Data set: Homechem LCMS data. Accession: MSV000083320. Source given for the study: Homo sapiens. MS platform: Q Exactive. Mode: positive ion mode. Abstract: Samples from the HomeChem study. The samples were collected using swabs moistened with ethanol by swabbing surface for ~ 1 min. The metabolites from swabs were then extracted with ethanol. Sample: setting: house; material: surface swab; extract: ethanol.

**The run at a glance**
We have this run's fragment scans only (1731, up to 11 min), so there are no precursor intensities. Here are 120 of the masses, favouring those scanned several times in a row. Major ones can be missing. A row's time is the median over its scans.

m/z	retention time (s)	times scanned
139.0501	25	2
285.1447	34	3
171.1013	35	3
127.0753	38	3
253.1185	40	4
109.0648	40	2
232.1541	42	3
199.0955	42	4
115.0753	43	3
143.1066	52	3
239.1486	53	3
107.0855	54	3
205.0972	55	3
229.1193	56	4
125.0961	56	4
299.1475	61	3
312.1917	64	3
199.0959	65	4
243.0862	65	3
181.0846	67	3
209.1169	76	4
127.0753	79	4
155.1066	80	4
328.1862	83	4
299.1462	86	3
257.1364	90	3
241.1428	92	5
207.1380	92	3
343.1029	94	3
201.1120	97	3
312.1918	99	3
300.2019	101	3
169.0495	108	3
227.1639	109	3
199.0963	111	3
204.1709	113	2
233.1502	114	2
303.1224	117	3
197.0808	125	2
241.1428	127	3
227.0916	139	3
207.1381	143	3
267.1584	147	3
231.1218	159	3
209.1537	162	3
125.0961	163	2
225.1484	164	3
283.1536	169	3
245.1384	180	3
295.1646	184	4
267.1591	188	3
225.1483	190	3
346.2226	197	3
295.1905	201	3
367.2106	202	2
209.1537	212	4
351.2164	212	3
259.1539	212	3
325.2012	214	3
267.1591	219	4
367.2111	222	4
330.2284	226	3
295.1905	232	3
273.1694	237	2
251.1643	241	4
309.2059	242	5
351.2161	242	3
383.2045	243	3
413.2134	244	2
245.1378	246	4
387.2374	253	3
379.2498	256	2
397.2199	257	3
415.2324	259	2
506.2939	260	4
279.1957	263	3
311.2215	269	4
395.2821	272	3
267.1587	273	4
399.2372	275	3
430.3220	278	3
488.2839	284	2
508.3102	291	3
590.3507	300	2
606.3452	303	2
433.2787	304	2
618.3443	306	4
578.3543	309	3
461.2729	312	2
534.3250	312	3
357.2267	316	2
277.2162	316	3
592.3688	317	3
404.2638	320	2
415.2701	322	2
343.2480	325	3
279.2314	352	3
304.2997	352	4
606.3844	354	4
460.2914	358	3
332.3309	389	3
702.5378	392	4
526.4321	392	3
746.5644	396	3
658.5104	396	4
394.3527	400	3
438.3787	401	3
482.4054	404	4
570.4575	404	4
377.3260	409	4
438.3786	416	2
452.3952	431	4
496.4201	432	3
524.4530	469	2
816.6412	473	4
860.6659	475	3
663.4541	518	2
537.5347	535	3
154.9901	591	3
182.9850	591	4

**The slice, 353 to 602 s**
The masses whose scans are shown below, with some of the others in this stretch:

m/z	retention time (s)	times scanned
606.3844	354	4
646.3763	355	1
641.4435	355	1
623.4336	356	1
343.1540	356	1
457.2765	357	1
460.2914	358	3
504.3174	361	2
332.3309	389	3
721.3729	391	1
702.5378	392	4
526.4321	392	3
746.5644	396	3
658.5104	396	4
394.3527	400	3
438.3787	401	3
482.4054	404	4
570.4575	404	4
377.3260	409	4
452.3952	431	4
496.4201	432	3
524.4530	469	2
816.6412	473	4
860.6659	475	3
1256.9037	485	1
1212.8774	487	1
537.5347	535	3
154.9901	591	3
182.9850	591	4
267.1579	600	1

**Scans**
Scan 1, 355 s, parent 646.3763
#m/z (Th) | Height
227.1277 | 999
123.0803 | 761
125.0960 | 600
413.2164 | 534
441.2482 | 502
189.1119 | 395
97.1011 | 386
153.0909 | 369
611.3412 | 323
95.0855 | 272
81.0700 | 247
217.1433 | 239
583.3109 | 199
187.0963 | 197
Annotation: Likely formula C32H52O12 ([M+NH4]+, ion C32H56NO12+). Confidence 0.80.
Peak formulas, by exact mass:
611.3412 C32H51O11+ (H2O + NH3 lost)
583.3109 C30H47O11+
441.2482 C23H37O8+
413.2164 C21H33O8+
227.1277 C12H19O4+
217.1433 C11H21O4+
189.1119 C9H17O4+
187.0963 C9H15O4+
153.0909 C9H13O2+
123.0803 C8H11O+
97.1011 C7H13+
95.0855 C7H11+
81.0700 C6H9+

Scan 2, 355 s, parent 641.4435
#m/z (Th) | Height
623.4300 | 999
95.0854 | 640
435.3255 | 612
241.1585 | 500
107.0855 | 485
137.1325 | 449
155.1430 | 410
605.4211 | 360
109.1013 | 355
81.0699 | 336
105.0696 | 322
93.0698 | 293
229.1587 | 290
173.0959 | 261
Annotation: Tentative composition C39H61O7+. This ion alone may not settle the call. Confidence 0.78.
Peak formulas, by exact mass:
623.4300 C39H59O6+ (H2O lost)
605.4211 C39H57O5+ (2 H2O lost)
435.3255 C30H43O2+
241.1585 C17H21O+
229.1587 C16H21O+
173.0959 C12H13O+
155.1430 C10H19O+
137.1325 C10H17+
109.1013 C8H13+
107.0855 C8H11+
105.0696 C8H9+
95.0854 C7H11+
93.0698 C7H9+
81.0699 C6H9+

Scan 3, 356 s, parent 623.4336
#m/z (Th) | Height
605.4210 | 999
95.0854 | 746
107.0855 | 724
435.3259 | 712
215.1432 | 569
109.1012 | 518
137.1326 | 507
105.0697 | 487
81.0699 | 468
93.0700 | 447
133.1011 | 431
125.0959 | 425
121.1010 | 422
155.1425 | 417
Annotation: Tentative composition C39H59O6+. A better scan would help confirm this. Confidence 0.78.
Peak formulas, by exact mass:
605.4210 C39H57O5+ (H2O lost)
435.3259 C30H43O2+
215.1432 C15H19O+
155.1425 C10H19O+
137.1326 C10H17+
133.1011 C10H13+
121.1010 C9H13+
109.1012 C8H13+
107.0855 C8H11+
105.0697 C8H9+
95.0854 C7H11+
93.0700 C7H9+
81.0699 C6H9+

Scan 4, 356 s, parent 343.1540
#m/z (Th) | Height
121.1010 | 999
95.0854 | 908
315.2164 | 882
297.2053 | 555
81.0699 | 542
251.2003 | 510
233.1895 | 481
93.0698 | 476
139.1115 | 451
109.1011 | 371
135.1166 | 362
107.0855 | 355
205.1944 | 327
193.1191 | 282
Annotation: Tentative composition C20H23O5+. A better scan would help confirm this. Confidence 0.86.
Peak formulas, by exact mass:
139.1115 C9H15O+
135.1166 C10H15+
121.1010 C9H13+
109.1011 C8H13+
107.0855 C8H11+
95.0854 C7H11+
93.0698 C7H9+
81.0699 C6H9+

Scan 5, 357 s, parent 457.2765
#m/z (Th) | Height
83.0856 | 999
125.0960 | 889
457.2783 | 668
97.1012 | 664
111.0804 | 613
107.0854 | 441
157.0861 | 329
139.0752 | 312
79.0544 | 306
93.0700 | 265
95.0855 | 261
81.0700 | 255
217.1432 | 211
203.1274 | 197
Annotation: Tentatively Bis[2-(2-butoxyethoxy)ethyl] hexandioate, CCCCOCCOCCOC(=O)CCCCC(=O)OCCOCCOCCCC or a related isomer (C22H42O8, [M+Na]+). This ion alone may not settle the call. Confidence 0.61.
Peak formulas, by exact mass:
457.2783 precursor
217.1432 C11H21O4+
203.1274 C10H19O4+
157.0861 C8H13O3+
139.0752 C8H11O2+
111.0804 C7H11O+
107.0854 C8H11+
97.1012 C7H13+
95.0855 C7H11+
93.0700 C7H9+
83.0856 C6H11+
81.0700 C6H9+
79.0544 C6H7+

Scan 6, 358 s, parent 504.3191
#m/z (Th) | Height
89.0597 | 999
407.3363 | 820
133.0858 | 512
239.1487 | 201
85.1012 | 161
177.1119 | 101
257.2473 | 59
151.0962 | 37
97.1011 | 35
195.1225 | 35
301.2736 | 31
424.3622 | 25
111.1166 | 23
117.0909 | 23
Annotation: Likely C12-alkyl-5-ethoxy-sulfate, CCCCCCCCCCCCOCCOCCOCCOCCOCCOS(=O)(=O)O or a close isomer (C22H46O9S, [M+NH4]+). Confidence 0.74. Class: Organic sulfuric acids and derivatives.
Peak formulas, by exact mass:
407.3363 C22H47O6+ (H3NO3S lost)
257.2473 C16H33O2+
239.1487 C10H23O6+
177.1119 C8H17O4+
133.0858 C6H13O3+
89.0597 C4H9O2+
85.1012 C6H13+

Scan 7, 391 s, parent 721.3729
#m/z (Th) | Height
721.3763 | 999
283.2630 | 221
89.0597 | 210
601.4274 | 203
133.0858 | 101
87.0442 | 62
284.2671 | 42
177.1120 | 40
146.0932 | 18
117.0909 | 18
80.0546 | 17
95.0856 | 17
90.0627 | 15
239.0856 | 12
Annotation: Low-mass fragments fit 133.0858 C6H13O3+, 117.0909 C6H13O2+, 95.0856 C7H11+, 89.0597 C4H9O2+, 87.0442 C4H7O2+. Possible markers: 133.0858 (polyethylene glycol unit), 89.0597 (polyethylene glycol unit).

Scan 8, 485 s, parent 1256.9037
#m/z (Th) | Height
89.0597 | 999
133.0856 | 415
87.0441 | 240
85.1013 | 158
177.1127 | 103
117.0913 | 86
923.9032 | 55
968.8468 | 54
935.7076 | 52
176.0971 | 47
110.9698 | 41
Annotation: Likely formula C62H126O23 ([M+NH4]+, ion C62H130NO23+). Confidence 0.72.
Peak formulas, by exact mass:
923.9032 C59H119O6+
177.1127 C8H17O4+
133.0856 C6H13O3+
117.0913 C6H13O2+
89.0597 C4H9O2+
87.0441 C4H7O2+
85.1013 C6H13+
Candidates for C62H126O23 [M+NH4]+, with the chance of each:
0.41 CCCCCCCCCCCCCCCCCCOCCOCCOCCOCCOCCOCCOCCOCCOCCOCCOCCOCCOCCOCCOCCOCCOCCOCCOCCOCCOCCOCCO
0.59 none of these

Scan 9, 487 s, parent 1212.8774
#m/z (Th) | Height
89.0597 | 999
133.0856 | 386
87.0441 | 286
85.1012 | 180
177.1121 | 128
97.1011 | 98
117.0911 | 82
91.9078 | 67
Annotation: Tentatively CCCCCCCCCCCCCCCCCCOCCOCCOCCOCCOCCOCCOCCOCCOCCOCCOCCOCCOCCOCCOCCOCCOCCOCCOCCOCCOCCO or a related isomer (C60H122O22, [M+NH4]+). Confidence 0.51.
Peak formulas, by exact mass:
177.1121 C8H17O4+
133.0856 C6H13O3+
117.0911 C6H13O2+
97.1011 C7H13+
89.0597 C4H9O2+
87.0441 C4H7O2+
85.1012 C6H13+
Candidates for C60H122O22 [M+NH4]+, with the chance of each:
0.42 CCCCCCCCCCCCCCCCCCOCCOCCOCCOCCOCCOCCOCCOCCOCCOCCOCCOCCOCCOCCOCCOCCOCCOCCOCCOCCOCCO
0.58 none of these

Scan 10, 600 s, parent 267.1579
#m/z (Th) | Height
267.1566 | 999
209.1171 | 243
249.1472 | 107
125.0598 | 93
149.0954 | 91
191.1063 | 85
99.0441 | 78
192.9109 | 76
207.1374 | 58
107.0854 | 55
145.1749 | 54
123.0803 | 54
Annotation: Precursor loses H2O to 249.1472, C2H4O2 to 207.1374. Low-mass fragments fit 125.0598 C7H9O2+, 123.0803 C8H11O+, 107.0854 C8H11+, 99.0441 C5H7O2+.

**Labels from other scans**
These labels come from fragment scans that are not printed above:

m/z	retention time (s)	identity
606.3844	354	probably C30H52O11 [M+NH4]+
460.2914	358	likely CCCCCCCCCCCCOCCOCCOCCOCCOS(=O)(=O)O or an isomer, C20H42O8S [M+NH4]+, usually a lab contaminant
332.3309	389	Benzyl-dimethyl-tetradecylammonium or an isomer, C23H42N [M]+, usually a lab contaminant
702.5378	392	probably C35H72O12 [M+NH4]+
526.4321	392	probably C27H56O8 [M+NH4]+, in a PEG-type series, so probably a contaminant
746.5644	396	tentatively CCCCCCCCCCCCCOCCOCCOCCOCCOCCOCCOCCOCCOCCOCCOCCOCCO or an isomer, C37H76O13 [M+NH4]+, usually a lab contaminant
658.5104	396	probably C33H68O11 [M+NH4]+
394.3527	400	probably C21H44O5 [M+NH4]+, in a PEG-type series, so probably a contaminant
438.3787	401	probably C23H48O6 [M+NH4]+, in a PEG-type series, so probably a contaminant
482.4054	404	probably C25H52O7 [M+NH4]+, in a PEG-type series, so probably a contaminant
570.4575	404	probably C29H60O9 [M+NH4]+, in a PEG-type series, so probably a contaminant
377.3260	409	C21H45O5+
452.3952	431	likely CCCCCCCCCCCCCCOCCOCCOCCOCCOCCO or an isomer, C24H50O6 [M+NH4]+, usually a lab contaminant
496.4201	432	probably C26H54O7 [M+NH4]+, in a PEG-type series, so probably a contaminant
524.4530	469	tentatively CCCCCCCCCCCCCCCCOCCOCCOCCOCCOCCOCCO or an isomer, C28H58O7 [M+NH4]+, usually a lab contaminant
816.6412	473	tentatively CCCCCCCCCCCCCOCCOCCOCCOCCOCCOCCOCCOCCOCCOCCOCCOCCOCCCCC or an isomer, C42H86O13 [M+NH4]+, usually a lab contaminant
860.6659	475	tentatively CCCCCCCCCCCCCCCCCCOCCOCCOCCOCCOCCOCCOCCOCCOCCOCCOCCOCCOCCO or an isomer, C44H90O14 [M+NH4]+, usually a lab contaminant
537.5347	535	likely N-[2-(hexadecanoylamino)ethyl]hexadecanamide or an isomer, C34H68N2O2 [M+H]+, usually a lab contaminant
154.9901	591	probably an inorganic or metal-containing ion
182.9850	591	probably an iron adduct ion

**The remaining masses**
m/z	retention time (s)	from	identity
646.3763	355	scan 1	probably C32H52O12 [M+NH4]+
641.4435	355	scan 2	tentatively C39H61O7+
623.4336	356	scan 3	tentatively C39H59O6+
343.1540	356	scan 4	tentatively C20H23O5+
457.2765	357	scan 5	tentatively Bis[2-(2-butoxyethoxy)ethyl] hexandioate or an isomer, C22H42O8 [M+Na]+, usually a lab contaminant
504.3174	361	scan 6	likely C12-alkyl-5-ethoxy-sulfate or an isomer, C22H46O9S [M+NH4]+, usually a lab contaminant
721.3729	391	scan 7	unlabelled
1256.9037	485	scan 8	probably C62H126O23 [M+NH4]+
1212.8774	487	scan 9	tentatively CCCCCCCCCCCCCCCCCCOCCOCCOCCOCCOCCOCCOCCOCCOCCOCCOCCOCCOCCOCCOCCOCCOCCOCCOCCOCCOCCO or an isomer, C60H122O22 [M+NH4]+, usually a lab contaminant
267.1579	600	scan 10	unlabelled